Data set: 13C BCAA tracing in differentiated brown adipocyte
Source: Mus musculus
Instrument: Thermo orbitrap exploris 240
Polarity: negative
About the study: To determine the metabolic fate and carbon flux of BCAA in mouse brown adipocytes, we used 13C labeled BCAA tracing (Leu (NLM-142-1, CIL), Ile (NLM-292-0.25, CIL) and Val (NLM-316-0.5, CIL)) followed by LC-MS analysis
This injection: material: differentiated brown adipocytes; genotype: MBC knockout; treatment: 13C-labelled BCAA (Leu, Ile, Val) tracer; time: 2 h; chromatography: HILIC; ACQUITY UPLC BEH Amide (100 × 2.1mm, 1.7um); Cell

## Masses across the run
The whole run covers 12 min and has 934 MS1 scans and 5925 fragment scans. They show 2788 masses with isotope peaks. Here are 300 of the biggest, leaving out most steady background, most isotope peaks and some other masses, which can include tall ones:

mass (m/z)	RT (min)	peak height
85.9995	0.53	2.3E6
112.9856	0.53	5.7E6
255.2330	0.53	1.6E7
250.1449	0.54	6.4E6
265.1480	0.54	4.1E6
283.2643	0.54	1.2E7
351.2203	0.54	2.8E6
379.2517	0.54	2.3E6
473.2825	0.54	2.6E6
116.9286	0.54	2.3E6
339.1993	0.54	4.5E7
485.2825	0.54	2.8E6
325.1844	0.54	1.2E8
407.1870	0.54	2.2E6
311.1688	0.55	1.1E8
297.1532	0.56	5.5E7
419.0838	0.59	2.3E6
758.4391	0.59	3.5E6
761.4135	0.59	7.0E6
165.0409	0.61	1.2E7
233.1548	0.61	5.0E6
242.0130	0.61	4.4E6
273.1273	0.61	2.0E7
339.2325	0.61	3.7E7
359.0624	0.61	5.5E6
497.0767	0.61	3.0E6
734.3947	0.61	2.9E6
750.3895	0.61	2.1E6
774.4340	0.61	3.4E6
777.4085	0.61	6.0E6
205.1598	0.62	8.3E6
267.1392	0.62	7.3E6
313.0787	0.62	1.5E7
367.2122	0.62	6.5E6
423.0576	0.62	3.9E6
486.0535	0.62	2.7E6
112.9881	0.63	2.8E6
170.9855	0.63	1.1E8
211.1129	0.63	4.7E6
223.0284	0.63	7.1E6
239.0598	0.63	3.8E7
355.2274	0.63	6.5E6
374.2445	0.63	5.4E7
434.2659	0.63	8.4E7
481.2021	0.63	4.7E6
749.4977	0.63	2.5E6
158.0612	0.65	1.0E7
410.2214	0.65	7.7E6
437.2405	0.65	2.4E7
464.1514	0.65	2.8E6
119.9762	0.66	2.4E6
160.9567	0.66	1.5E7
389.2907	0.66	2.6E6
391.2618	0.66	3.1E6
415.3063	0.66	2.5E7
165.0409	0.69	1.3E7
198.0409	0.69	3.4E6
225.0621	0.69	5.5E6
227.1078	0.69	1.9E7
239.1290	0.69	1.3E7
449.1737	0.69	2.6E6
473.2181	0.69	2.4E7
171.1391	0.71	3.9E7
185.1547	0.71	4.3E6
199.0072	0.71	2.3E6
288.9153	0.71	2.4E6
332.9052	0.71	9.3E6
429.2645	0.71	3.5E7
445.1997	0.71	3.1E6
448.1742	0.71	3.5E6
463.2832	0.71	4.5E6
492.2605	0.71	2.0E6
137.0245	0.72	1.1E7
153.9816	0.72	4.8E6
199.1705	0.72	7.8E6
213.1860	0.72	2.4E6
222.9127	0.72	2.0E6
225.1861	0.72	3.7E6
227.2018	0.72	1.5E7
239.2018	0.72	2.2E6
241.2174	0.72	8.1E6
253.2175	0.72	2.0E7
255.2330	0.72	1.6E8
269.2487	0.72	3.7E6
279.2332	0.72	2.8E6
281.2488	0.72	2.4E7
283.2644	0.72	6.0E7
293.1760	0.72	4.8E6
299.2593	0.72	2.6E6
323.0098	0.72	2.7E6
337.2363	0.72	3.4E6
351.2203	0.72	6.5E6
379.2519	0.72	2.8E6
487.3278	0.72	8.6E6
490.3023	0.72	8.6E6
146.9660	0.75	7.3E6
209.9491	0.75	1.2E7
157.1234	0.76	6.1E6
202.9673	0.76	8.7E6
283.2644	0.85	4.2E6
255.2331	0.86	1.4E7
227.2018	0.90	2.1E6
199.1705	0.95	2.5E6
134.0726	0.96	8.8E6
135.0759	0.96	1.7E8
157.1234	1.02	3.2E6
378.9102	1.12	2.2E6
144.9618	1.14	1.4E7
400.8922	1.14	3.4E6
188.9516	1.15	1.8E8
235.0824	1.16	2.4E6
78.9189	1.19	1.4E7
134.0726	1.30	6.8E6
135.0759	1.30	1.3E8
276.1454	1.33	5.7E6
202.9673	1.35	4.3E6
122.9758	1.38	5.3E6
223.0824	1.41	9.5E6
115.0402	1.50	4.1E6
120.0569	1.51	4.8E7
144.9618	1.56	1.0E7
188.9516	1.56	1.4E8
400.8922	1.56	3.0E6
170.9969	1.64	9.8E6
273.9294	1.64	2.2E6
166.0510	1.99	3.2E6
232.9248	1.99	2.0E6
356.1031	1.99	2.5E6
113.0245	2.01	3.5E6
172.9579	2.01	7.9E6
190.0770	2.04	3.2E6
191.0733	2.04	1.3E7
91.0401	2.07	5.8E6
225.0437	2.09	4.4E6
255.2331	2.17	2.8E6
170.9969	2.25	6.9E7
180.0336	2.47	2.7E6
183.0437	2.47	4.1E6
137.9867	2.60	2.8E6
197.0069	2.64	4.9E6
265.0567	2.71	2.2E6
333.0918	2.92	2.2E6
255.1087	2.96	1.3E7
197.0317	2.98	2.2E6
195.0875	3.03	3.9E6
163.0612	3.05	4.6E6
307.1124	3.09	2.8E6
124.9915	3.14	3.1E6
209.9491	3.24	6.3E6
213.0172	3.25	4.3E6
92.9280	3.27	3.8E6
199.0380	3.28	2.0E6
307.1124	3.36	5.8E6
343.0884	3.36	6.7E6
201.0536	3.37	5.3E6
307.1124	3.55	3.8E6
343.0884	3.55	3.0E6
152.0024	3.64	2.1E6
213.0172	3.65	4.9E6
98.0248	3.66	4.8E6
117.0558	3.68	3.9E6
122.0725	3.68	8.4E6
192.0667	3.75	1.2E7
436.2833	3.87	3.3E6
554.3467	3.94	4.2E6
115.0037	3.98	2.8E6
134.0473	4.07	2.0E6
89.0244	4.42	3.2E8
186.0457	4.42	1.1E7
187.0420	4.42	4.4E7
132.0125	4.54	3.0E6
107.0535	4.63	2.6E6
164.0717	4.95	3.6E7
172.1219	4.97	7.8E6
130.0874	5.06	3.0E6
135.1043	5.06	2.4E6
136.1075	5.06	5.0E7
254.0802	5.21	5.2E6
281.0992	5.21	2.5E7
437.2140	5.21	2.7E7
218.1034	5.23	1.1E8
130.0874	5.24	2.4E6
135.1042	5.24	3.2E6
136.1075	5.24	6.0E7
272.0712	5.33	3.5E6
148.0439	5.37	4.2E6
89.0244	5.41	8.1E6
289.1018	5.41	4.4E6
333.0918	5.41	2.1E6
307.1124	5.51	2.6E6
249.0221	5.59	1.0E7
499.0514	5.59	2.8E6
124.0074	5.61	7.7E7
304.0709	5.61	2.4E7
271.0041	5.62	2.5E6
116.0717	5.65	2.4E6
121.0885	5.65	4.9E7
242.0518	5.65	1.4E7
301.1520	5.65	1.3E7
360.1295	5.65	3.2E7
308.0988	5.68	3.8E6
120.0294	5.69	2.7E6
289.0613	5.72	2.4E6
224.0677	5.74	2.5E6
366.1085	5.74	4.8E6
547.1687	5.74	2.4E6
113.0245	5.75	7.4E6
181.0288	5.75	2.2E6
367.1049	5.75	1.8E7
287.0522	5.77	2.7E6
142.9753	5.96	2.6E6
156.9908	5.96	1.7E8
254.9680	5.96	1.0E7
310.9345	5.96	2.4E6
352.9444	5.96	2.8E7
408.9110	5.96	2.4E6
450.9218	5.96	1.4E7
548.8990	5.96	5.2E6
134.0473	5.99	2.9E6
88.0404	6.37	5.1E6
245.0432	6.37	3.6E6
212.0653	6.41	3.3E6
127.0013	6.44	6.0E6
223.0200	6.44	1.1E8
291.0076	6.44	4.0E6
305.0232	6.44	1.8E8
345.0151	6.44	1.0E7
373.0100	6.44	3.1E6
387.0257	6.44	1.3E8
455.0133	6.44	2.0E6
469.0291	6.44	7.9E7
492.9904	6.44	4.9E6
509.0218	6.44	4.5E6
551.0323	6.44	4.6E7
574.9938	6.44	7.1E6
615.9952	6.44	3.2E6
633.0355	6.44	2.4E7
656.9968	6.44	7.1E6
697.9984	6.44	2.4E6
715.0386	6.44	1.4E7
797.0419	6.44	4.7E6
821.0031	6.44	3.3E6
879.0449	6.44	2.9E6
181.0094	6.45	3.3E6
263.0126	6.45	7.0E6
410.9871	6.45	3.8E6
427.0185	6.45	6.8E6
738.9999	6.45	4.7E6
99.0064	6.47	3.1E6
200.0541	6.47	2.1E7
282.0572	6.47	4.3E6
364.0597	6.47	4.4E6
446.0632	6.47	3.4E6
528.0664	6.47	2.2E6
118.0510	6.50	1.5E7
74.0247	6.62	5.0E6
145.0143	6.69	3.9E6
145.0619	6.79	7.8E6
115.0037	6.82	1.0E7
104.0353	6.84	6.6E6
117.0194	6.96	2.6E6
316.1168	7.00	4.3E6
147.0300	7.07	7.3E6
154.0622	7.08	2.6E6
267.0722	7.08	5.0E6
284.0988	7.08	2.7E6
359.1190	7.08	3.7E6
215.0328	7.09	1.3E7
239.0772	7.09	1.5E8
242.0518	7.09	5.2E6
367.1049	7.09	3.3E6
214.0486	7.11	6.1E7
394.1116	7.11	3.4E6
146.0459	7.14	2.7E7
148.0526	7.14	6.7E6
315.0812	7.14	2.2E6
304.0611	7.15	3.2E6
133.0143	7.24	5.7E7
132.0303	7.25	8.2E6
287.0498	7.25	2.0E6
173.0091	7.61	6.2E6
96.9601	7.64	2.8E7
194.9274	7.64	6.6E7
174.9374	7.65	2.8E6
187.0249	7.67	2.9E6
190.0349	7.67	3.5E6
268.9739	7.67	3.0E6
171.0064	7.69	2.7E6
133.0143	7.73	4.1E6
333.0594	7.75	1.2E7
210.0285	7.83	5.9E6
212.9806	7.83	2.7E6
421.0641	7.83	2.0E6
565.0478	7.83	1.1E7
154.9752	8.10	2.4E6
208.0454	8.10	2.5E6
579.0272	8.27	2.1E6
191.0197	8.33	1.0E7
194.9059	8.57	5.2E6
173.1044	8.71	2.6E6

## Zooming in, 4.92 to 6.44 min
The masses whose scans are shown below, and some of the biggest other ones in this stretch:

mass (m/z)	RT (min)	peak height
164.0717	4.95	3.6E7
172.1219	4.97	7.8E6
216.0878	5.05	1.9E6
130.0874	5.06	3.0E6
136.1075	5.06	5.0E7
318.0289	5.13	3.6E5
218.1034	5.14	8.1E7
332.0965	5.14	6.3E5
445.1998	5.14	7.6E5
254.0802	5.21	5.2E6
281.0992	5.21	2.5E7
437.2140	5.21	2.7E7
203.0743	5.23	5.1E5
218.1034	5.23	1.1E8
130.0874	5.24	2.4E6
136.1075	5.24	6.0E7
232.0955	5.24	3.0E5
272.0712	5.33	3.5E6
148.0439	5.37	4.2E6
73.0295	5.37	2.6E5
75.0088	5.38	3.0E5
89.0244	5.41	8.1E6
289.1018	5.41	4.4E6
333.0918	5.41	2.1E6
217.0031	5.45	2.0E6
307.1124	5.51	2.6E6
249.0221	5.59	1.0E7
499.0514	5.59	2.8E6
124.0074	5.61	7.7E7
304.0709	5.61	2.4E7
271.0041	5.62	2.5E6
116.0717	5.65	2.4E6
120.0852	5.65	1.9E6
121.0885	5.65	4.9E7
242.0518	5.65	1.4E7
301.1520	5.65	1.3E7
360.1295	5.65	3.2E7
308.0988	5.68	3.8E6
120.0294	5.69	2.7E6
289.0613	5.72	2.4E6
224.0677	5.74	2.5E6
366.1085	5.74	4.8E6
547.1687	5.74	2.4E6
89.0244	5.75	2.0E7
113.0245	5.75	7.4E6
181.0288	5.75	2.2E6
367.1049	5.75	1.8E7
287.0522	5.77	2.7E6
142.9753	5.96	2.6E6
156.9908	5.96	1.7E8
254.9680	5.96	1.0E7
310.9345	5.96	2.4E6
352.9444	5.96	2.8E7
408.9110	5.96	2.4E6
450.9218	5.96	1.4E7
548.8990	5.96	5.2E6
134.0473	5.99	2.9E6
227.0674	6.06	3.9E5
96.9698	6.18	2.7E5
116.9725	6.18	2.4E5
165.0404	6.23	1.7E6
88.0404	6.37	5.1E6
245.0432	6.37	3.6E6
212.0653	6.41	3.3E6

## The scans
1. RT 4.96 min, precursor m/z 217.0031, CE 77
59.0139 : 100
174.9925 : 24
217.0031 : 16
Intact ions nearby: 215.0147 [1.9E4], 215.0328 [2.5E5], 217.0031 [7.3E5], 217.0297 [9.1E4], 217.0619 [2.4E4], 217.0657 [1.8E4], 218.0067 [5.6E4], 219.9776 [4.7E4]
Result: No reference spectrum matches. No confident formula. Neutral losses: C2H2O to 174.9925. By mass alone: 59.0139 C2H3O2-.

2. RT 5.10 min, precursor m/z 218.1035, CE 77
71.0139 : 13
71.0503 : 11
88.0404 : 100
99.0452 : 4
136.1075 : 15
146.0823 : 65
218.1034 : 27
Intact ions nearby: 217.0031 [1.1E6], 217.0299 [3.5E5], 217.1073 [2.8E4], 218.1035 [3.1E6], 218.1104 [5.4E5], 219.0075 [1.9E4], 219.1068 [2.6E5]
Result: Putatively pantothenic acid (C9H17NO5, [M-H]-): CC(C)(CO)C(O)C(=O)NCCC(=O)O. (Organic oxygen compounds > Organooxygen compounds).
Peak assignments: 218.1034 C9H16NO5- precursor | 146.0823 C6H12NO3- (*NC(=O)C(O)C(C)(C)CO) | 99.0452 C5H7O2- (C4H9NO3 lost) | 88.0404 C3H6NO2- (C6H10O3 lost) | 71.0503 C4H7O- (*C(C)(C)CO) | 71.0139 C3H3O2- (C6H13NO3 lost)

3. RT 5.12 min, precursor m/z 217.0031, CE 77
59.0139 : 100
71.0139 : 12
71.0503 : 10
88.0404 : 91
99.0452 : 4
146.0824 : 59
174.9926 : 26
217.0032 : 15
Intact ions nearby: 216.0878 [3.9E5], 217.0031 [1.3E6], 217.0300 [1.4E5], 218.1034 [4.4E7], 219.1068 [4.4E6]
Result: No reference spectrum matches. No confident formula. Neutral losses: C2H2O to 174.9926. By mass alone: 71.0139 C3H3O2-, 59.0139 C2H3O2-.

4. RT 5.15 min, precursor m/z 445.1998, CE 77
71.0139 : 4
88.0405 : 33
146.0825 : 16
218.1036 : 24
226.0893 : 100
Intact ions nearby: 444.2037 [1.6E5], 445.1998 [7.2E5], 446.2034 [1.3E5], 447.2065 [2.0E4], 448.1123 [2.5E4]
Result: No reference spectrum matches. No confident formula. By mass alone: 146.0825 C6H12NO3-, 88.0405 C3H6NO2-.

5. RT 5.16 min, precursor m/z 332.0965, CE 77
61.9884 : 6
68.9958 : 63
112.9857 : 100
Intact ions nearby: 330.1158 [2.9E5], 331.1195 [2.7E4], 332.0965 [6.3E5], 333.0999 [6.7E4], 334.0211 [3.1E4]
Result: Comes out with scan 2, and together they fit one molecule, C9H17NO5, as [M-H]- there and [M+CF3COO]- here. Tentatively pantothenic acid, CC(C)(CO)C(O)C(=O)NCCC(=O)O (C9H17NO5, [M+CF3COO]-). This ion alone may not settle the call. (p = 0.69).
Peak assignments: 112.9857 C2F3O2- | 68.9958 CF3-

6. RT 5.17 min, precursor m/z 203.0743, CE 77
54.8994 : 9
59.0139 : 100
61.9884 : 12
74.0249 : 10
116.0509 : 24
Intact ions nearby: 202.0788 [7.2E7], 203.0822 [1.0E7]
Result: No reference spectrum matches. Formula candidates: C9H15O3S- 0.09. By mass alone: 74.0249 C2H4NO2-, 59.0139 C2H3O2-. The spectrum may be mixed.

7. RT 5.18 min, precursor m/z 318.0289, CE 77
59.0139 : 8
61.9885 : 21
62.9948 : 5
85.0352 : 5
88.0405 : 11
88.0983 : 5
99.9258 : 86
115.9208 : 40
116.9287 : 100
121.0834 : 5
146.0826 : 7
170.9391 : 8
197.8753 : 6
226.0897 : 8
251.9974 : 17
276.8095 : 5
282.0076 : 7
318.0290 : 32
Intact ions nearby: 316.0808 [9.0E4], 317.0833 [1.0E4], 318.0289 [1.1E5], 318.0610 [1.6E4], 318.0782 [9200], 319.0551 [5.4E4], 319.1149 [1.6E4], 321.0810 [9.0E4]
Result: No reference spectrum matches. No confident formula. By mass alone: 88.0405 C3H6NO2-, 59.0139 C2H3O2-.

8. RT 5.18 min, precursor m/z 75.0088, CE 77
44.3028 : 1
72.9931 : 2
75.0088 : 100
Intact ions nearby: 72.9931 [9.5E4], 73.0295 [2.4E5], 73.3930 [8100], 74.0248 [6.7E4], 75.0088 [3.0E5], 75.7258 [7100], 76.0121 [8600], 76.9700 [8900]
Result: Ion formula C2H3O3-; adduct and structure open. A better scan would help confirm this.

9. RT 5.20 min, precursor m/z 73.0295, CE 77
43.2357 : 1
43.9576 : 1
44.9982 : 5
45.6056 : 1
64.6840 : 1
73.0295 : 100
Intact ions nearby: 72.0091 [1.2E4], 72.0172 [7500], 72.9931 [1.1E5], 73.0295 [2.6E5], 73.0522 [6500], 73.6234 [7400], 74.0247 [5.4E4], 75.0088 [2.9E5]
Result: Ion formula C3H5O2-; adduct and structure open. A better scan would help confirm this. (p = 0.98).
Chance of each structure for C3H6O2 [M-H]-: propionate, CCC(=O)O: 0.26 | none of these: 0.74
Peak assignments: 73.0295 C3H5O2- precursor | 44.9982 CHO2- (C2H4 lost)

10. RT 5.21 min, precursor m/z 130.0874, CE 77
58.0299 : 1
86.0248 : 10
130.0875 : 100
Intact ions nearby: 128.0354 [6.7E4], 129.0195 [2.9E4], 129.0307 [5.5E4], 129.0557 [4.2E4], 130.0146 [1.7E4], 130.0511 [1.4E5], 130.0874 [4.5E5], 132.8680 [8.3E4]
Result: Likely formula C6H13NO2 ([M-H]-, ion C6H12NO2-). (p = 0.86).
Peak assignments: 130.0875 C6H12NO2- precursor | 86.0248 C3H4NO2- (C3H8 lost) | 58.0299 C2H4NO- (C4H8O lost)

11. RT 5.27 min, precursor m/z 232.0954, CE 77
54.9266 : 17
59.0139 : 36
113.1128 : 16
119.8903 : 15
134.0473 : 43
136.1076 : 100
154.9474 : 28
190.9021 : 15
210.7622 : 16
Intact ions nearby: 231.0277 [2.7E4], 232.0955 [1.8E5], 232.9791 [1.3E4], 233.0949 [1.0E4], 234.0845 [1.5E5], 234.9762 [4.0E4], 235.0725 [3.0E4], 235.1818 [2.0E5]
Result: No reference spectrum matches. No confident formula. By mass alone: 134.0473 C5H4N5-, 59.0139 C2H3O2-.

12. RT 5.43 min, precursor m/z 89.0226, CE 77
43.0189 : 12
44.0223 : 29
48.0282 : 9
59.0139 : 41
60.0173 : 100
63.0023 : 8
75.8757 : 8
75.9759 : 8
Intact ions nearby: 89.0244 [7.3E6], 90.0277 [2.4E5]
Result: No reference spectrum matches. No confident formula. By mass alone: 59.0139 C2H3O2-, 43.0189 C2H3O-.

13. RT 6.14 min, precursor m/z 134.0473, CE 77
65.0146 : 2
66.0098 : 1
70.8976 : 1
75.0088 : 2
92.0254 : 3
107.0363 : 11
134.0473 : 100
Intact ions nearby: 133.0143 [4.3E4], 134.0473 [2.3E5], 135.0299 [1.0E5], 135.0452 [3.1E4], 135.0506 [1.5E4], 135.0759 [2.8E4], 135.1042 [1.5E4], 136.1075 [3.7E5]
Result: Ion formula C5H4N5-; adduct and structure open. (p = 1.00).
Peak assignments: 134.0473 C5H4N5- precursor | 107.0363 C4H3N4- (HCN lost) | 92.0254 C4H2N3- (CH2N2 lost) | 65.0146 C3HN2- (C2H3N3 lost)

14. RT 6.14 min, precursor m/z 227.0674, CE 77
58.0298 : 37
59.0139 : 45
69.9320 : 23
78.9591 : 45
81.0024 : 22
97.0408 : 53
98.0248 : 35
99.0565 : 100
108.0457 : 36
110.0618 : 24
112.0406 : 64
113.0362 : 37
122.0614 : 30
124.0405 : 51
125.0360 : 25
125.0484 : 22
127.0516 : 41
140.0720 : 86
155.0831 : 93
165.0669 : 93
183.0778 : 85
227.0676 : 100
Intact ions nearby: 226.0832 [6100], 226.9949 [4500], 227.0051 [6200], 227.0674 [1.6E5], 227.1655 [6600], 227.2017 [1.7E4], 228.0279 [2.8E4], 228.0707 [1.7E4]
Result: Ion formula C9H11N2O5-; adduct and structure open. (p = 0.99). Likely class: Carboxylic acids and derivatives.
Peak assignments: 227.0676 C9H11N2O5- precursor | 183.0778 C8H11N2O3- (CO2 lost) | 165.0669 C8H9N2O2- (CH2O3 lost) | 155.0831 C7H11N2O2- (C2O3 lost) | 140.0720 C7H10NO2- (C2HNO3 lost) | 127.0516 C5H7N2O2- (C4H4O3 lost) | 125.0484 C6H7NO2-• | 125.0360 C5H5N2O2- (C4H6O3 lost) | 124.0405 C6H6NO2- (C3H5NO3 lost) | 122.0614 C7H8NO- (C2H3NO4 lost) | 113.0362 C4H5N2O2- (C5H6O3 lost) | 112.0406 C5H6NO2- (C4H5NO3 lost) | 110.0618 C6H8NO- (C3H3NO4 lost) | 108.0457 C6H6NO- (C3H5NO4 lost) | 99.0565 C4H7N2O- (C5H4O4 lost) | 98.0248 C4H4NO2- (C5H7NO3 lost) | 97.0408 C4H5N2O- (C5H6O4 lost) | 59.0139 C2H3O2- (C7H8N2O3 lost) | 58.0298 C2H4NO- (C7H7NO4 lost)

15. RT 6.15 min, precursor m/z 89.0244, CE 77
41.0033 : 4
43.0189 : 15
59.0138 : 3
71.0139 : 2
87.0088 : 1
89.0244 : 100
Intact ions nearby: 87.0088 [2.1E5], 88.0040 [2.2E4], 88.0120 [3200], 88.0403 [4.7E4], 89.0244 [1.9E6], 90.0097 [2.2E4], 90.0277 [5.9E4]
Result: Ion formula C3H5O3-; adduct and structure open. (p = 1.00).
Peak assignments: 89.0244 C3H5O3- precursor | 71.0139 C3H3O2- (H2O lost) | 59.0138 C2H3O2- (CH2O lost) | 43.0189 C2H3O- (CH2O2 lost) | 41.0033 C2HO- (CH4O2 lost)

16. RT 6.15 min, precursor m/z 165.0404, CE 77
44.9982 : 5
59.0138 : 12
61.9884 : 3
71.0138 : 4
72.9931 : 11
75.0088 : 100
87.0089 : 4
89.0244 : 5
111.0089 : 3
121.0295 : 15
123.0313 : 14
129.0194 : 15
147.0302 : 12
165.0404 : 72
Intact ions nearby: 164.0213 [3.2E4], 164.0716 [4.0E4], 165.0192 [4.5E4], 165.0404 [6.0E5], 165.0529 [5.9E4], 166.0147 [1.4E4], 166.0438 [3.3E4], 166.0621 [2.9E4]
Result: Ion formula C5H9O6-; adduct and structure open. (p = 1.00). Likely class: Organooxygen compounds.
Peak assignments: 165.0404 C5H9O6- precursor | 147.0302 C5H7O5- (H2O lost) | 129.0194 C5H5O4- (2 H2O lost) | 89.0244 C3H5O3- (C2H4O3 lost) | 75.0088 C2H3O3- (C3H6O3 lost) | 72.9931 C2HO3- (C3H8O3 lost) | 71.0138 C3H3O2- (C2H6O4 lost) | 59.0138 C2H3O2- (C3H6O4 lost) | 44.9982 CHO2- (C4H8O4 lost)

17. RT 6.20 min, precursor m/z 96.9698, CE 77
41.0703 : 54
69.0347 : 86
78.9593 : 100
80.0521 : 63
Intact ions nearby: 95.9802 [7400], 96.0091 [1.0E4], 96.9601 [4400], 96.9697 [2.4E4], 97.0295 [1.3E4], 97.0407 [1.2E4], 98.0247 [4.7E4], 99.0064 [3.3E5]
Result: Best ion formula, uncertain: CH2ClO3-. Much of the strong signal is not assigned to this ion. The spectrum may be mixed.

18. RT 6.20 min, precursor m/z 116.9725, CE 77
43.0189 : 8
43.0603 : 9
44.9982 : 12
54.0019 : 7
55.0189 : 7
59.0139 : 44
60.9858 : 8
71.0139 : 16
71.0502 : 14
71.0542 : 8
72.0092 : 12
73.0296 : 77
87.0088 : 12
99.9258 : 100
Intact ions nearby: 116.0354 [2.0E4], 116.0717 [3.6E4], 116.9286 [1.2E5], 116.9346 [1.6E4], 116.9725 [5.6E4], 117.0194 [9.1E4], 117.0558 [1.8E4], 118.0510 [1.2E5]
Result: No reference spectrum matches. No confident formula. The spectrum may be mixed.

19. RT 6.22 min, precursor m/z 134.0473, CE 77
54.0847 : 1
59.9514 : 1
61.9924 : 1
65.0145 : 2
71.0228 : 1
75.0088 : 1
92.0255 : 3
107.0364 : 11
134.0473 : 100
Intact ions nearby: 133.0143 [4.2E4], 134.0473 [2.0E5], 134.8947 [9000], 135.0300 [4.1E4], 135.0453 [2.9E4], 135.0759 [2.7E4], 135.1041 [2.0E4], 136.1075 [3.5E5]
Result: Ion formula C5H4N5-; adduct and structure open. (p = 1.00).
Peak assignments: 134.0473 C5H4N5- precursor | 107.0364 C4H3N4- (HCN lost) | 92.0255 C4H2N3- (CH2N2 lost) | 65.0145 C3HN2- (C2H3N3 lost)

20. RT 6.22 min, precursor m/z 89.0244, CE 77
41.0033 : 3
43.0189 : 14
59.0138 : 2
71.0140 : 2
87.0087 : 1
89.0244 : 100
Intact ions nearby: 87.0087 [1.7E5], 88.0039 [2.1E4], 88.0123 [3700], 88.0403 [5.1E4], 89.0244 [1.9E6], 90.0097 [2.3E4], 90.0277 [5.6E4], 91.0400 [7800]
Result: Ion formula C3H5O3-; adduct and structure open. (p = 1.00).
Peak assignments: 89.0244 C3H5O3- precursor | 71.0140 C3H3O2- (H2O lost) | 59.0138 C2H3O2- (CH2O lost) | 43.0189 C2H3O- (CH2O2 lost) | 41.0033 C2HO- (CH4O2 lost)

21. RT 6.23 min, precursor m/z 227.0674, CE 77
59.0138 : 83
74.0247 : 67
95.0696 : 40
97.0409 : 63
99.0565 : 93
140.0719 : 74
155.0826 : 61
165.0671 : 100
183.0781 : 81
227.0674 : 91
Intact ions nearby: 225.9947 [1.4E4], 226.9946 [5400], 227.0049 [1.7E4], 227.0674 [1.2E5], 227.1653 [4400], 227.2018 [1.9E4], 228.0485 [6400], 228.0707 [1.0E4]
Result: Ion formula C9H11N2O5-; adduct and structure open. (p = 0.99).
Peak assignments: 227.0674 C9H11N2O5- precursor | 183.0781 C8H11N2O3- (CO2 lost) | 165.0671 C8H9N2O2- (CH2O3 lost) | 155.0826 C7H11N2O2- (C2O3 lost) | 140.0719 C7H10NO2- (C2HNO3 lost) | 99.0565 C4H7N2O- (C5H4O4 lost) | 97.0409 C4H5N2O- (C5H6O4 lost) | 74.0247 C2H4NO2- (C7H7NO3 lost) | 59.0138 C2H3O2- (C7H8N2O3 lost)

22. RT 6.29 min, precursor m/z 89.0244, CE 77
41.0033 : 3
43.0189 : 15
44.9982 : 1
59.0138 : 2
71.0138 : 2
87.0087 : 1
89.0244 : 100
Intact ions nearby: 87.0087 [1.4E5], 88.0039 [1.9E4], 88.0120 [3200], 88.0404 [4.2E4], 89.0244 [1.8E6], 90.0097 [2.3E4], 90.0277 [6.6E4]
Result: Ion formula C3H5O3-; adduct and structure open. (p = 1.00).
Peak assignments: 89.0244 C3H5O3- precursor | 71.0138 C3H3O2- (H2O lost) | 59.0138 C2H3O2- (CH2O lost) | 43.0189 C2H3O- (CH2O2 lost) | 41.0033 C2HO- (CH4O2 lost)

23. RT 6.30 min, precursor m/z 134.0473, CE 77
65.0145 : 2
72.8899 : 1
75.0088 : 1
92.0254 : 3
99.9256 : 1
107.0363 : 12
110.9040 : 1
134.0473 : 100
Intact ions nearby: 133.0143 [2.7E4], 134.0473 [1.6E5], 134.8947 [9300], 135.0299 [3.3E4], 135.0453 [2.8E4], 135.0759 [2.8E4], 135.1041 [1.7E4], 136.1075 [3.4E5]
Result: Ion formula C5H4N5-; adduct and structure open. (p = 1.00).
Peak assignments: 134.0473 C5H4N5- precursor | 107.0363 C4H3N4- (HCN lost) | 92.0254 C4H2N3- (CH2N2 lost) | 65.0145 C3HN2- (C2H3N3 lost)

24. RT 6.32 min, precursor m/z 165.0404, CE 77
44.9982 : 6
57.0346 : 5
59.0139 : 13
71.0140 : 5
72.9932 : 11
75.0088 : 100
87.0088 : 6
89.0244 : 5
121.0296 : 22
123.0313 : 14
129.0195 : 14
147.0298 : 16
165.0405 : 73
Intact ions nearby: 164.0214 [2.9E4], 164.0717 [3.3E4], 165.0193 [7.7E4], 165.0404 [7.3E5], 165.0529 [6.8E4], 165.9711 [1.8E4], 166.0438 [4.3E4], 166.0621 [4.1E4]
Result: Ion formula C5H9O6-; adduct and structure open. (p = 1.00). Likely class: Organooxygen compounds.
Peak assignments: 165.0405 C5H9O6- precursor | 147.0298 C5H7O5- (H2O lost) | 129.0195 C5H5O4- (2 H2O lost) | 89.0244 C3H5O3- (C2H4O3 lost) | 87.0088 C3H3O3- (C2H6O3 lost) | 75.0088 C2H3O3- (C3H6O3 lost) | 72.9932 C2HO3- (C3H8O3 lost) | 71.0140 C3H3O2- (C2H6O4 lost) | 59.0139 C2H3O2- (C3H6O4 lost) | 57.0346 C3H5O- (C2H4O5 lost) | 44.9982 CHO2- (C4H8O4 lost)

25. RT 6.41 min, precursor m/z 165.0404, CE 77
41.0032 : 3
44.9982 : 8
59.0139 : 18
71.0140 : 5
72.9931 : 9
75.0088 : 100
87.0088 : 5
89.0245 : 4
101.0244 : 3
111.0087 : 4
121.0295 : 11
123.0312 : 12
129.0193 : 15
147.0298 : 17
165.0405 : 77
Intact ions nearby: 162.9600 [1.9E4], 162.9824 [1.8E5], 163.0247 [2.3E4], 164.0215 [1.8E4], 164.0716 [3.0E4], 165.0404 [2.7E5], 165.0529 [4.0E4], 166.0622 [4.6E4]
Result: Ion formula C5H9O6-; adduct and structure open. (p = 1.00). Likely class: Organooxygen compounds.
Peak assignments: 165.0405 C5H9O6- precursor | 147.0298 C5H7O5- (H2O lost) | 129.0193 C5H5O4- (2 H2O lost) | 87.0088 C3H3O3- (C2H6O3 lost) | 75.0088 C2H3O3- (C3H6O3 lost) | 72.9931 C2HO3- (C3H8O3 lost) | 71.0140 C3H3O2- (C2H6O4 lost) | 59.0139 C2H3O2- (C3H6O4 lost) | 44.9982 CHO2- (C4H8O4 lost)

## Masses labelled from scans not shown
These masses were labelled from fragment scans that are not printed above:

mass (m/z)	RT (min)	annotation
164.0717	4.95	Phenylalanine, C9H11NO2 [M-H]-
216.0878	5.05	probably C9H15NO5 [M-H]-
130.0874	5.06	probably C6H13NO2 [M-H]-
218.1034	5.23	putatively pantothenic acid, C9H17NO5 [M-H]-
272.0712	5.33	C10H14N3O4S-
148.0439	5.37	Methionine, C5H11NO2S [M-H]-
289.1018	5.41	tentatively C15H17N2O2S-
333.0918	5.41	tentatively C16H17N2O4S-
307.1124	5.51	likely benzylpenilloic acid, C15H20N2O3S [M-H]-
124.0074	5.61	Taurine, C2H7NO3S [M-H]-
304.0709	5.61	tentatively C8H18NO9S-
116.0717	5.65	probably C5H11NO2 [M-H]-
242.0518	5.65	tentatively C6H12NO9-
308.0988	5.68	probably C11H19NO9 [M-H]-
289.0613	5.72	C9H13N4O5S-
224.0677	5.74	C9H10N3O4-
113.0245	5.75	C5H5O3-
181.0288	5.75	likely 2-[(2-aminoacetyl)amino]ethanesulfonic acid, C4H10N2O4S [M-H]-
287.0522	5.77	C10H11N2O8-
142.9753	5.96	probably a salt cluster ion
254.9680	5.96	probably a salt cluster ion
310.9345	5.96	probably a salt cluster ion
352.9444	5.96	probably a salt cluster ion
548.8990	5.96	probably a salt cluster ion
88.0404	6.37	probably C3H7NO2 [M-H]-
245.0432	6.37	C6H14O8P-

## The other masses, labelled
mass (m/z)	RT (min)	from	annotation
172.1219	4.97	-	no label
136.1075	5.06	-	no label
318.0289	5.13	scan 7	no label
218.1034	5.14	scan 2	putatively pantothenic acid, C9H17NO5 [M-H]-
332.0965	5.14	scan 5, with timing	probably [M+CF3COO]- of the molecule that gives 218.1034 (putatively pantothenic acid)
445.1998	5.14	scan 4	no label
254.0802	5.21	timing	probably [M+Cl]- of the molecule that gives 218.1034 (putatively pantothenic acid)
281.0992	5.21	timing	probably [M+NO3]- of the molecule that gives 218.1034 (putatively pantothenic acid)
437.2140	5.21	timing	probably [2M-H]- of the molecule that gives 218.1034 (putatively pantothenic acid)
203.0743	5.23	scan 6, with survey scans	probably an isotope peak of 202.0788
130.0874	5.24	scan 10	probably C6H13NO2 [M-H]-
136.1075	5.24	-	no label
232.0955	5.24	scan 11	no label
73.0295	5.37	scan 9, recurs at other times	probably C3H5O2- (perhaps background, or a peak's tail)
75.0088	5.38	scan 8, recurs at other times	probably C2H3O3- (perhaps background, or a peak's tail)
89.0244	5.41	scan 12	no label
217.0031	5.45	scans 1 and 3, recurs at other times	no label (perhaps background, or a peak's tail)
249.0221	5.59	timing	probably [2M-H]- of the molecule that gives 124.0074 (Taurine)
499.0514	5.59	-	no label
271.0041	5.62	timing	probably [2M+Na-2H]- of the molecule that gives 124.0074 (Taurine)
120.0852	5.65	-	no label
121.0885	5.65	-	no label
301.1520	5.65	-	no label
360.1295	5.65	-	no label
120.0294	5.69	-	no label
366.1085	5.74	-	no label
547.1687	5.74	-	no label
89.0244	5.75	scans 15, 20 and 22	C3H5O3-
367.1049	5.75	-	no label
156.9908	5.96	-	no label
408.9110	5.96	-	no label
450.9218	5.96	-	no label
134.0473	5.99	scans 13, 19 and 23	C5H4N5-
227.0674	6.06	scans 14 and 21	C9H11N2O5-
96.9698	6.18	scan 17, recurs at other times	tentatively CH2ClO3- (the spectrum may be mixed) (perhaps background, or a peak's tail)
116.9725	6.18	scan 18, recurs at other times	no label (perhaps background, or a peak's tail)
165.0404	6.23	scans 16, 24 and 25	C5H9O6-
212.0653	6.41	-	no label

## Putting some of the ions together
- At 5.14 min, 2 masses probably come from one molecule, putatively pantothenic acid (C9H17NO5): 218.1034 [M-H]- and 332.0965 [M+CF3COO]-.
- At 5.23 min, 4 masses probably come from one molecule, putatively pantothenic acid (C9H17NO5): 218.1034 [M-H]-, 254.0802 [M+Cl]-, 281.0992 [M+NO3]- and 437.2140 [2M-H]-.
- At 5.61 min, 3 masses probably come from one molecule, Taurine (C2H7NO3S): 124.0074 [M-H]-, 249.0221 [2M-H]- and 271.0041 [2M+Na-2H]-.